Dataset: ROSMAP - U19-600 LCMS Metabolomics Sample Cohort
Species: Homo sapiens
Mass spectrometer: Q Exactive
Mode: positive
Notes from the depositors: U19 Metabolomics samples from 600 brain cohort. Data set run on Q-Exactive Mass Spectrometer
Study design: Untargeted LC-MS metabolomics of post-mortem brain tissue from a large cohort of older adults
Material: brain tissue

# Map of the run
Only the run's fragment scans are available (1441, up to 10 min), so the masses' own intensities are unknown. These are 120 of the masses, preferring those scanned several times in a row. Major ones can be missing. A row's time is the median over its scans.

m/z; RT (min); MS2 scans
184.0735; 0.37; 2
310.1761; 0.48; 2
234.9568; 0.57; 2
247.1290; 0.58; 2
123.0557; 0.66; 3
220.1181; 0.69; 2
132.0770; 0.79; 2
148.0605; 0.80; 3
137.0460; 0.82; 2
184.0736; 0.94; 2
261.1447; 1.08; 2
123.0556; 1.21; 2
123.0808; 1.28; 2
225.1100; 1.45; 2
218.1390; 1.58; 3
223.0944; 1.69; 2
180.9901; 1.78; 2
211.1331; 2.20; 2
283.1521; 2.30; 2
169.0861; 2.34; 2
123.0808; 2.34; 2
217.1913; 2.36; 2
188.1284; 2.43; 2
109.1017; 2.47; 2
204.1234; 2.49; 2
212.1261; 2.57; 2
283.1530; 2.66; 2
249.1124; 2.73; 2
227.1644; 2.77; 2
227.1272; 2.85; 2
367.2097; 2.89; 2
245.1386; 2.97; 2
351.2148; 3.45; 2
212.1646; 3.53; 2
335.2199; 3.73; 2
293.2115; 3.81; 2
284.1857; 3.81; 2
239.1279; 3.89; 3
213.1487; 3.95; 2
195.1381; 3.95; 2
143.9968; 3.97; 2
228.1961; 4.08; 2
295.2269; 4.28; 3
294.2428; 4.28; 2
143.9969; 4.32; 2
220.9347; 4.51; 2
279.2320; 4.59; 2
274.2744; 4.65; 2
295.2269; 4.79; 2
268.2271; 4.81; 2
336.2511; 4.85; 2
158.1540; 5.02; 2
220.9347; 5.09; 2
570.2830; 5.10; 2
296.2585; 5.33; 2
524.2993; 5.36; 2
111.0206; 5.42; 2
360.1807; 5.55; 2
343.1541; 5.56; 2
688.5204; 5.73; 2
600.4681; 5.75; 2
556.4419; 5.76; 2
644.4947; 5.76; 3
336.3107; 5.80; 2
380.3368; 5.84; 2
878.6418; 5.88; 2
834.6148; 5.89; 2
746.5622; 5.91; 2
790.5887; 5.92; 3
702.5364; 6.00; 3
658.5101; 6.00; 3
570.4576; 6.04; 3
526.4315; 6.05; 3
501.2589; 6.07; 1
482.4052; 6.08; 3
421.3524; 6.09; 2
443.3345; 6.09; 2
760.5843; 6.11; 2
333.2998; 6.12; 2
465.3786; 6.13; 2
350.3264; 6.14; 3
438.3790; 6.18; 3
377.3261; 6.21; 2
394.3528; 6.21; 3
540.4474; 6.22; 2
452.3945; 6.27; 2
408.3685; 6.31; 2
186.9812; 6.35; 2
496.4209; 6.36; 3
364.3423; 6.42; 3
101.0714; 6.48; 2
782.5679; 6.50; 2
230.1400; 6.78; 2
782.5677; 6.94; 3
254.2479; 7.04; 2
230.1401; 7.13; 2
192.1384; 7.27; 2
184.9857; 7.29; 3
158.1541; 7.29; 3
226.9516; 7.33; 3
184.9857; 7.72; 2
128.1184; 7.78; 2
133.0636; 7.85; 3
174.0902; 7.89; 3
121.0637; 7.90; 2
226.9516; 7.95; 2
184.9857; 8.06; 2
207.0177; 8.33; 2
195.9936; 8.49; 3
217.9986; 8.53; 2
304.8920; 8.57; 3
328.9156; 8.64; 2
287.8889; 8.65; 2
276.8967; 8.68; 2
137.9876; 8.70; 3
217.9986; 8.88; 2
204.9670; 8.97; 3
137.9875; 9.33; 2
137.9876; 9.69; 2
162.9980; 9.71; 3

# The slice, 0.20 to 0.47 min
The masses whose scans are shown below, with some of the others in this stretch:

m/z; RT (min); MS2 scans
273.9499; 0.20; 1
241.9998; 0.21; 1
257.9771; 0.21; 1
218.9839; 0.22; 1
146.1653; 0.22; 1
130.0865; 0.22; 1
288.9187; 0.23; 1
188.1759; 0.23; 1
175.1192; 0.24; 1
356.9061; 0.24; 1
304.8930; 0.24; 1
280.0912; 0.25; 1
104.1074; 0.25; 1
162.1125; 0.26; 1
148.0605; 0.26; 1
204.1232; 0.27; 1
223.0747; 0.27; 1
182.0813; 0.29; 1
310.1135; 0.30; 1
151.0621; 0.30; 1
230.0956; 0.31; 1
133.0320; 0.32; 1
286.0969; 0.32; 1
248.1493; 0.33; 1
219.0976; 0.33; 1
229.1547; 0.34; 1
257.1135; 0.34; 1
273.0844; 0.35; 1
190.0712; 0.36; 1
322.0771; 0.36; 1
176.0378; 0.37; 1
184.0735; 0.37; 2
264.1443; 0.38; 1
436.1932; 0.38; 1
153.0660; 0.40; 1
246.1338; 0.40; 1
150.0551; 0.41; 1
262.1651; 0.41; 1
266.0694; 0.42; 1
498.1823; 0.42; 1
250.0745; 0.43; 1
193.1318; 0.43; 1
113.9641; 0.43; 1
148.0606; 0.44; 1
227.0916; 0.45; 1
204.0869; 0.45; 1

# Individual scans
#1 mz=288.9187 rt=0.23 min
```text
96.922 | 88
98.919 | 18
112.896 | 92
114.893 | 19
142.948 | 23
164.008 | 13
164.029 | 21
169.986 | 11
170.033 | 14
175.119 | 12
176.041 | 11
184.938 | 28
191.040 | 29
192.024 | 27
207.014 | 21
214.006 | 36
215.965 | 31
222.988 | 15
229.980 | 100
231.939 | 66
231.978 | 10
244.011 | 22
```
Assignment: Reads as inorganic or metal-containing ion. A better scan would help confirm this.

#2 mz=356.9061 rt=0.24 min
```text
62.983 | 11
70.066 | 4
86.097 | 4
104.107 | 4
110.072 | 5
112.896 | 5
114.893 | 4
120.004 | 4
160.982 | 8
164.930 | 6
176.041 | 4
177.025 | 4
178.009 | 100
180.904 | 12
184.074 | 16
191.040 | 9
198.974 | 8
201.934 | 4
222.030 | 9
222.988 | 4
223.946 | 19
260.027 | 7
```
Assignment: Reads as inorganic or metal-containing ion. A better scan would help confirm this.

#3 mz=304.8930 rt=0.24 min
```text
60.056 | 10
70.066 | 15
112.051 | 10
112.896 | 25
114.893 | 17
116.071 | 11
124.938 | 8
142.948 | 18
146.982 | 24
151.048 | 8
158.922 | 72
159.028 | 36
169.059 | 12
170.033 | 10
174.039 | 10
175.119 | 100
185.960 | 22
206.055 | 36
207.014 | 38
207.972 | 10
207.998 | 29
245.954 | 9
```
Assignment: Reads as inorganic or metal-containing ion. A better scan would help confirm this.

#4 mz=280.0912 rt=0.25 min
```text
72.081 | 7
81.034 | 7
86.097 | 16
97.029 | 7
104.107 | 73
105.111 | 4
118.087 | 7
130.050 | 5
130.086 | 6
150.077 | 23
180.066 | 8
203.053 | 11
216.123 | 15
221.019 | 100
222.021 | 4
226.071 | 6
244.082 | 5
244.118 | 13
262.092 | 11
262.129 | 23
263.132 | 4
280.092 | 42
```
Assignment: Tentatively Glycero-3-phosphocholine, C[N+](C)(C)CCOP(=O)([O-])OCC(O)CO (C8H20NO6P, [M+Na]+).
Peaks: 280.092 precursor; 221.019 C5H11NaO6P+ (C3H9N lost); 130.086 C6H12NO2+; 130.050 C5H8NO3+; 118.087 C5H12NO2+; 104.107 C5H14NO+; 97.029 C5H5O2+; 86.097 C5H12N+; 81.034 C5H5O+; 72.081 C4H10N+
Chance of each structure for C8H20NO6P [M+Na]+: Glycero-3-phosphocholine, C[N+](C)(C)CCOP(=O)([O-])OCC(O)CO 0.58; other 0.42

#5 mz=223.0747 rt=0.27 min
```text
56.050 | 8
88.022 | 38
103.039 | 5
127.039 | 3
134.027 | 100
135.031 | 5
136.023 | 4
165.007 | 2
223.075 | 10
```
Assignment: Likely Cystathionine, NC(CCSCC(N)C(=O)O)C(=O)O (C7H14N2O4S, [M+H]+).
Peaks: 223.075 precursor; 134.027 C4H8NO2S+ (C3H7NO2 lost); 103.039 C4H7O3+; 88.022 C3H6NS+; 56.050 C3H6N+
Chance of each structure for C7H14N2O4S [M+H]+: Cystathionine, NC(CCSCC(N)C(=O)O)C(=O)O 0.82; other 0.18

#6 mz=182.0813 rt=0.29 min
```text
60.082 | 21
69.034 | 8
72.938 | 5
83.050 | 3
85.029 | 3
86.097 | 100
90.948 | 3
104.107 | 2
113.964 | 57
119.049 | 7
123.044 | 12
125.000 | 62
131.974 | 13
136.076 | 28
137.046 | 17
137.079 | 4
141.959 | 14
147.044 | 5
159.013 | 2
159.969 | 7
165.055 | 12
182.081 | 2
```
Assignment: Ion formula C9H12NO3+; adduct and structure open.

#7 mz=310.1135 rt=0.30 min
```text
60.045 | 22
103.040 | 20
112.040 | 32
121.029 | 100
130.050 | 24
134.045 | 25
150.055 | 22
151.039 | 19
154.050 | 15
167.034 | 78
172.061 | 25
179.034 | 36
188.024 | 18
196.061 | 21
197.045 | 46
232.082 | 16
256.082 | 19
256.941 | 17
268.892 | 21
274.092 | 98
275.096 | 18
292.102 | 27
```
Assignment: Tentatively N-acetylneuraminate, CC(=O)NC1C(O)CC(O)(C(=O)O)OC1C(O)C(O)CO (C11H19NO9, [M+H]+).
Peaks: 274.092 C11H16NO7+ (2 H2O lost); 256.082 C11H14NO6+ (3 H2O lost); 232.082 C9H14NO6+ (C2H6O3 lost); 197.045 C9H9O5+; 196.061 C9H10NO4+; 179.034 C9H7O4+; 172.061 C7H10NO4+; 167.034 C8H7O4+; 154.050 C7H8NO3+; 151.039 C8H7O3+; 150.055 C8H8NO2+; 134.045 C4H8NO4+; 130.050 C5H8NO3+; 121.029 C7H5O2+; 112.040 C5H6NO2+; 103.040 C4H7O3+; 60.045 C2H6NO+
Chance of each structure for C11H19NO9 [M+H]+: N-acetylneuraminate, CC(=O)NC1C(O)CC(O)(C(=O)O)OC1C(O)C(O)CO 0.65; Aceneuramic acid, CC(=O)NC(C(O)CC(=O)C(=O)O)C(O)C(O)C(O)CO 0.06; other 0.29

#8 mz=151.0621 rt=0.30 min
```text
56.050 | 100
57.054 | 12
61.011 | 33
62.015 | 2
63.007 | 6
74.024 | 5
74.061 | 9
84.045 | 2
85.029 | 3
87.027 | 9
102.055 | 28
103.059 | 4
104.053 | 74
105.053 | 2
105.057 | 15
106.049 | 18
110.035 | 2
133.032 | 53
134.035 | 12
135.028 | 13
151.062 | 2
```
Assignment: Best ion formula, uncertain: C6H7N4O+. Much of the strong signal is not assigned to this ion.

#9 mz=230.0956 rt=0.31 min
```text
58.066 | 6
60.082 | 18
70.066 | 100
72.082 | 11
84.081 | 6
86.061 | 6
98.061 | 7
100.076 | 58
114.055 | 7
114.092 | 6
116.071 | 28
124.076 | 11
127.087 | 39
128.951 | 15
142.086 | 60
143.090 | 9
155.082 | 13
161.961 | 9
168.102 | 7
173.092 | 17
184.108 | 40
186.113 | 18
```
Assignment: Best ion formula, uncertain: C9H16N3O2S+. A better scan would help confirm this.
Peaks: 184.108 C8H14N3O2+ (CH2S lost); 168.102 C9H14NO2+ (H2N2S lost); 155.082 C7H11N2O2+ (C2H5NS lost); 142.086 C7H12NO2+ (C2H4N2S lost); 127.087 C6H11N2O+; 124.076 C7H10NO+; 116.071 C5H10NO2+; 114.092 C6H12NO+; 114.055 C5H8NO2+; 100.076 C5H10NO+; 98.061 C5H8NO+; 86.061 C4H8NO+; 84.081 C5H10N+; 72.082 C4H10N+; 70.066 C4H8N+; 60.082 C3H10N+; 58.066 C3H8N+

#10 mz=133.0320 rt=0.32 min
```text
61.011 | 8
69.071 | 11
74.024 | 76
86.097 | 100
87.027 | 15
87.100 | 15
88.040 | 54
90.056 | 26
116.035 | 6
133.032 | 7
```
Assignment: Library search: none. No formula scored well. Losses from the precursor: CH2O2 to 87.027.

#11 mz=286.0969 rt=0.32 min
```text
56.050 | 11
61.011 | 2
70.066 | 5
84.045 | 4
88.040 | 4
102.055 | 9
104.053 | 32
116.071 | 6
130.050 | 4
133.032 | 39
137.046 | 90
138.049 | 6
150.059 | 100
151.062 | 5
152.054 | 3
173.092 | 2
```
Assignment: Best ion formula, uncertain: C10H16N5O3S+. Another ion of the same compound would help confirm this.
Peaks: 150.059 C5H12NO2S+; 137.046 C5H5N4O+; 133.032 C5H9O2S+; 116.071 C5H10NO2+; 104.053 C4H10NS+; 102.055 C4H8NO2+; 70.066 C4H8N+; 56.050 C3H6N+

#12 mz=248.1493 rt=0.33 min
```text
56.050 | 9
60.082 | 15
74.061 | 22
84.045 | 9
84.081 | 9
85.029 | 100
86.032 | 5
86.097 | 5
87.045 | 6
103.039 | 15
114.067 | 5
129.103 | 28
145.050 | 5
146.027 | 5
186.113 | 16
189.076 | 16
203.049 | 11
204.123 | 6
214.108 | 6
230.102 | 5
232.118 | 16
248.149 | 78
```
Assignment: Level 3: CAR 4:0;O | C11H21NO5 | [M+H]+.
Peaks: 248.149 precursor; 232.118 C10H18NO5+ (CH4 lost); 214.108 C10H16NO4+; 204.123 C9H18NO4+ (C2H4O lost); 189.076 C8H13O5+ (C3H9N lost); 186.113 C9H16NO3+ (C2H6O2 lost); 145.050 C6H9O4+; 103.039 C4H7O3+; 87.045 C4H7O2+; 86.097 C5H12N+; 85.029 C4H5O2+; 84.081 C5H10N+; 84.045 C4H6NO+; 74.061 C3H8NO+; 60.082 C3H10N+; 56.050 C3H6N+

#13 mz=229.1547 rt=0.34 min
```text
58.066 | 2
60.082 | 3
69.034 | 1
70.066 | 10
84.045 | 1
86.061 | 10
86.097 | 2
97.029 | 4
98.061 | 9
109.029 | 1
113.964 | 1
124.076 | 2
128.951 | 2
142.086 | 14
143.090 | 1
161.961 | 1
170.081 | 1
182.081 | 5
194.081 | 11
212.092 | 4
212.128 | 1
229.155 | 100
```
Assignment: Likely Tmap, CC(C(=O)N1CCCC1C(=O)[O-])[N+](C)(C)C (C11H21N2O3, [M]+).
Peaks: 229.155 precursor; 212.128 C11H18NO3+ (NH3 lost); 170.081 C8H12NO3+ (C3H9N lost); 142.086 C7H12NO2+ (C4H9NO lost); 124.076 C7H10NO+; 109.029 C6H5O2+; 98.061 C5H8NO+; 97.029 C5H5O2+; 86.097 C5H12N+; 86.061 C4H8NO+; 84.045 C4H6NO+; 70.066 C4H8N+ pyrrolinium (proline/pyrrolidine immonium); 69.034 C4H5O+; 60.082 C3H10N+ protonated trimethylamine; 58.066 C3H8N+
Chance of each structure for C11H20N2O3 [M]+: Tmap, CC(C(=O)N1CCCC1C(=O)[O-])[N+](C)(C)C 0.77; other 0.23

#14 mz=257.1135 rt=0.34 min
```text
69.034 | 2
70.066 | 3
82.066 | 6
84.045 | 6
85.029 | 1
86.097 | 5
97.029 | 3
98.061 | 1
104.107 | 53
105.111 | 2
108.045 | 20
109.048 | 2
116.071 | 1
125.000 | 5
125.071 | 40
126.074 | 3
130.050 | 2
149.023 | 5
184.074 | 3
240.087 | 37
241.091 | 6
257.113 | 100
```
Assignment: Ion formula C11H17N2O5+; adduct and structure open.
Peaks: 257.113 precursor; 240.087 C11H14NO5+ (NH3 lost); 149.023 C8H5O3+; 130.050 C5H8NO3+; 125.071 C6H9N2O+; 108.045 C6H6NO+; 104.107 C5H14NO+; 97.029 C5H5O2+; 86.097 C5H12N+; 84.045 C4H6NO+; 82.066 C5H8N+; 70.066 C4H8N+; 69.034 C4H5O+

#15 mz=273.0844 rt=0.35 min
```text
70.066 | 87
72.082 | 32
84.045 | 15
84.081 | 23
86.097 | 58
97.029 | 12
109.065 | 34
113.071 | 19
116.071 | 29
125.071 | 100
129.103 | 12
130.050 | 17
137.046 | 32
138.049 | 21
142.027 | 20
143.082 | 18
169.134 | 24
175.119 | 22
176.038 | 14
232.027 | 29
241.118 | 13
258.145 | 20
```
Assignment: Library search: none. No formula scored well. Low-mass fragments fit 143.082 C6H11N2O2+, 137.046 C5H5N4O+, 130.050 C5H8NO3+, 129.103 C6H13N2O+, 125.071 C6H9N2O+, 116.071 C5H10NO2+, 113.071 C5H9N2O+, 109.065 C7H9O+, 97.029 C5H5O2+, 86.097 C5H12N+, 84.081 C5H10N+, 84.045 C4H6NO+. Commonly read as 86.097 (leucine or isoleucine immonium), 84.081 (lysine or pipecolate immonium), 84.045 (glutamate or glutamine fragment), though other structures fit.

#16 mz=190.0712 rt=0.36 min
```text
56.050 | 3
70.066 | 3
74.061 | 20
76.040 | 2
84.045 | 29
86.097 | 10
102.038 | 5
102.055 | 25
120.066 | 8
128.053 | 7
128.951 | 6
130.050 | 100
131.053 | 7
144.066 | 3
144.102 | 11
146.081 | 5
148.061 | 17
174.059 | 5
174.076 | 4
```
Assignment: Tentatively N-acetyl-dl-glutamic acid, CC(=O)NC(CCC(=O)O)C(=O)O (C7H11NO5, [M+H]+). Class: Carboxylic acids and derivatives.
Peaks: 148.061 C5H10NO4+ (C2H2O lost); 146.081 C6H12NO3+ (CO2 lost); 130.050 C5H8NO3+ (C2H4O2 lost); 120.066 C4H10NO3+ (C3H2O2 lost); 102.055 C4H8NO2+ (C3H4O3 lost); 84.045 C4H6NO+; 74.061 C3H8NO+
Chance of each structure for C7H11NO5 [M+H]+: N-acetyl-dl-glutamic acid, CC(=O)NC(CCC(=O)O)C(=O)O 0.61; other 0.39

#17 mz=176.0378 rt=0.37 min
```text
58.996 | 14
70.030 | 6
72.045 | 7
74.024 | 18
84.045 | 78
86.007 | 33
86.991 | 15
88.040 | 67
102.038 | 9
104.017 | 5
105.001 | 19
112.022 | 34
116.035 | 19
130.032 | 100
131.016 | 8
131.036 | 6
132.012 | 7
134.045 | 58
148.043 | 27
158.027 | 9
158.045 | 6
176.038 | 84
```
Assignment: Best ion formula, uncertain: C6H10NO3S+. Class: Carboxylic acids and derivatives.
Peaks: 176.038 precursor; 158.027 C6H8NO2S+ (H2O lost); 148.043 C5H10NO2S+ (CO lost); 132.012 C4H6NO2S+ (C2H4O lost); 131.016 C5H7O2S+ (CH3NO lost); 130.032 C5H8NOS+ (CH2O2 lost); 116.035 C4H6NO3+ (C2H4S lost); 112.022 C5H6NS+ (CH2O2 + H2O lost); 105.001 C3H5O2S+ (C3H5NO lost); 104.017 C3H6NOS+ (C3H4O2 lost); 102.038 C4H8NS+ (C2H2O3 lost); 88.040 C3H6NO2+ (C3H4OS lost); 86.991 C3H3OS+ (C3H7NO2 lost); 86.007 C3H4NS+ (C3H6O3 lost); 84.045 C4H6NO+ (C2H4O2S lost); 74.024 C2H4NO2+; 72.045 C3H6NO+; 70.030 C3H4NO+; 58.996 C2H3S+

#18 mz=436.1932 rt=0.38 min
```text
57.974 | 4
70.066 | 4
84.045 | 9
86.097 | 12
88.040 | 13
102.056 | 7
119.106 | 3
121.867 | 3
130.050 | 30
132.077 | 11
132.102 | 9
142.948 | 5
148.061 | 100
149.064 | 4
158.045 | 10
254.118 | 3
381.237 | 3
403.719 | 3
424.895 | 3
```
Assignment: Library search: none. Formula candidates: C17H30N3O10+ 0.48. Low-mass fragments fit 132.102 C6H14NO2+, 130.050 C5H8NO3+, 102.056 C4H8NO2+, 88.040 C3H6NO2+, 86.097 C5H12N+, 84.045 C4H6NO+.

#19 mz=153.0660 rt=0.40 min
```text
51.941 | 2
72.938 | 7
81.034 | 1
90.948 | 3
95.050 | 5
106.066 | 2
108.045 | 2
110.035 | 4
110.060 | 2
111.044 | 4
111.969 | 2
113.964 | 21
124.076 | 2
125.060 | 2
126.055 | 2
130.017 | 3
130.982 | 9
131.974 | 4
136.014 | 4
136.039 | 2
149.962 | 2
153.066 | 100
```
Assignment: Likely formula C7H8N2O2 ([M+H]+, ion C7H9N2O2+).

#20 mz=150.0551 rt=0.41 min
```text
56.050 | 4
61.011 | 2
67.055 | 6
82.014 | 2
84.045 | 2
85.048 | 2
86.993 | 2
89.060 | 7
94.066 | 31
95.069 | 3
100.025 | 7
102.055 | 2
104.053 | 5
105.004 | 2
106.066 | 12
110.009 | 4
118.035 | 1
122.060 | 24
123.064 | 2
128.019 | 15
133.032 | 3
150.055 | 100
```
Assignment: Ion formula C8H8NO2+; adduct and structure open.
Peaks: 150.055 precursor; 122.060 C7H8NO+ (CO lost); 106.066 C7H8N+ (CO2 lost); 94.066 C6H8N+ (C2O2 lost); 84.045 C4H6NO+ (C4H2O lost); 67.055 C5H7+ (C3HNO2 lost)
Chance of each structure for C8H9NO3 [M+H-H2O]+: Pyridoxal, Cc1ncc(CO)c(C=O)c1O 0.21; other 0.79

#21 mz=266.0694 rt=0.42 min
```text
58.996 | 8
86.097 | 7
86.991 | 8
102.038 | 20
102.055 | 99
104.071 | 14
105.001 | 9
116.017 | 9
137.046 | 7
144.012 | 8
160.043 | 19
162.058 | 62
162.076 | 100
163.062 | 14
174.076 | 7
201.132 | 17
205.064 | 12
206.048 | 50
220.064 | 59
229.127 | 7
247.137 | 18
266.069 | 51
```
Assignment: Tentatively O=C(O)CCCC(NC(CS)C(=O)O)C(=O)O (C9H15NO6S, [M+H]+). Class: Carboxylic acids and derivatives.
Peaks: 266.069 precursor; 220.064 C8H14NO4S+ (CH2O2 lost); 206.048 C7H12NO4S+ (C2H4O2 lost); 174.076 C7H12NO4+ (C2H4O2S lost); 162.076 C6H12NO4+; 162.058 C6H12NO2S+; 160.043 C6H10NO2S+; 144.012 C5H6NO2S+; 116.017 C4H6NOS+; 105.001 C3H5O2S+; 104.071 C4H10NO2+; 102.055 C4H8NO2+; 102.038 C4H8NS+; 86.991 C3H3OS+; 86.097 C5H12N+; 58.996 C2H3S+
Chance of each structure for C9H15NO6S [M+H]+: O=C(O)CCCC(NC(CS)C(=O)O)C(=O)O 0.55; O=C(O)CCC(NC(CCS)C(=O)O)C(=O)O 0.14; 2-[(1-carboxy-3-methylsulfanylpropyl)amino]butanedioic acid, CSCCC(NC(CC(=O)O)C(=O)O)C(=O)O 0.05; CC(=O)OC(C)C(NC(CS)C(=O)O)C(=O)O (in silico) 0.05; 2-[bis(2-carboxyethyl)amino]-3-sulfanylpropanoic acid, O=C(O)CCN(CCC(=O)O)C(CS)C(=O)O 0.04; other 0.17

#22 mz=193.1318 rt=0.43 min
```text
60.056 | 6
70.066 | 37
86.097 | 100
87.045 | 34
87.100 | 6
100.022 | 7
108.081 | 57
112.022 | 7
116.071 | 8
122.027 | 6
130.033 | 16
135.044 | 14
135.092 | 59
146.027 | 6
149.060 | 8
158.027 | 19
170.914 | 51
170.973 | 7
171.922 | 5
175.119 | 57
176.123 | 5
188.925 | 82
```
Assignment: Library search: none. No formula scored well. Low-mass fragments fit 135.092 C8H11N2+, 116.071 C5H10NO2+, 86.097 C5H12N+. Commonly read as 86.097 (leucine or isoleucine immonium), though other structures fit.

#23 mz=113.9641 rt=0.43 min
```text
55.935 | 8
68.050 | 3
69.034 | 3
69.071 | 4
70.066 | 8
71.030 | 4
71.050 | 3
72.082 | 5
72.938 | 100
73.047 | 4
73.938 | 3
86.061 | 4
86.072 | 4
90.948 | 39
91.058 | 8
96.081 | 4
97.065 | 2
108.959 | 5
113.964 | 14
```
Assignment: Likely iron adduct ion: FeC2H4NO+.

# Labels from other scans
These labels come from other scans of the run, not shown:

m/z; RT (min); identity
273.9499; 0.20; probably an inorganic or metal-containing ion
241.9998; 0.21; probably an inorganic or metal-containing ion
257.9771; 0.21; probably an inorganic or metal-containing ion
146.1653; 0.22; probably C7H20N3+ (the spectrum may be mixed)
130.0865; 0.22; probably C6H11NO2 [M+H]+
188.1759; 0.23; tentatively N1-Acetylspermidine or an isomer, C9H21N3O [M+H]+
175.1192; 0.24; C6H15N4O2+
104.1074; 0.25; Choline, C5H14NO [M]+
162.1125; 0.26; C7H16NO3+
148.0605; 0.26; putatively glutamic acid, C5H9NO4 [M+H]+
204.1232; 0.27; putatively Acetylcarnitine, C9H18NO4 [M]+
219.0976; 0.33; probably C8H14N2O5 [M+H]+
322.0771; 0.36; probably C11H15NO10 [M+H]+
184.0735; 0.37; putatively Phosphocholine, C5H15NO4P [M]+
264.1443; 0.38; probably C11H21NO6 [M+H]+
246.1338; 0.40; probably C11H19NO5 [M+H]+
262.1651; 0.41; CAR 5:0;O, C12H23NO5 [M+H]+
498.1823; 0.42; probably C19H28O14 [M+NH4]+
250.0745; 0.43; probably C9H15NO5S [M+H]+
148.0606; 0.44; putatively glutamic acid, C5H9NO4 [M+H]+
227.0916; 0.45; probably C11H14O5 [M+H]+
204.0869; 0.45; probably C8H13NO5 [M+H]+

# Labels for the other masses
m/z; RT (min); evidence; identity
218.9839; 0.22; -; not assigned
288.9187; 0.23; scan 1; probably an inorganic or metal-containing ion
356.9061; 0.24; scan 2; probably an inorganic or metal-containing ion
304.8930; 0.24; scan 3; probably an inorganic or metal-containing ion
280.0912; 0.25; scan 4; tentatively Glycero-3-phosphocholine, C8H20NO6P [M+Na]+
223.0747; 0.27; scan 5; likely Cystathionine, C7H14N2O4S [M+H]+
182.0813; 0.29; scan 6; probably C9H12NO3+
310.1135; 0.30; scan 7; tentatively N-acetylneuraminate, C11H19NO9 [M+H]+
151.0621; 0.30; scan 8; tentatively C6H7N4O+ (the spectrum may be mixed)
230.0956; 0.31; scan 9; tentatively C9H16N3O2S+
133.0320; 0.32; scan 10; not assigned
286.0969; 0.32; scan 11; tentatively C10H16N5O3S+
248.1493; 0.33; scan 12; CAR 4:0;O, C11H21NO5 [M+H]+
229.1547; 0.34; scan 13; likely Tmap, C11H21N2O3 [M]+
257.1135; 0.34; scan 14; C11H17N2O5+
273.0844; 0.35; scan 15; not assigned
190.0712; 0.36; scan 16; tentatively N-acetyl-dl-glutamic acid, C7H11NO5 [M+H]+
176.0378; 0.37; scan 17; tentatively C6H10NO3S+
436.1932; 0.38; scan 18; not assigned
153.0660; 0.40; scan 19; probably C7H8N2O2 [M+H]+
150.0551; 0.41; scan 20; C8H8NO2+
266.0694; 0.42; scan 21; tentatively O=C(O)CCCC(NC(CS)C(=O)O)C(=O)O, C9H15NO6S [M+H]+
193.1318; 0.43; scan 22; not assigned
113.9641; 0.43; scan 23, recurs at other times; probably an iron adduct ion (perhaps background, or a peak's tail)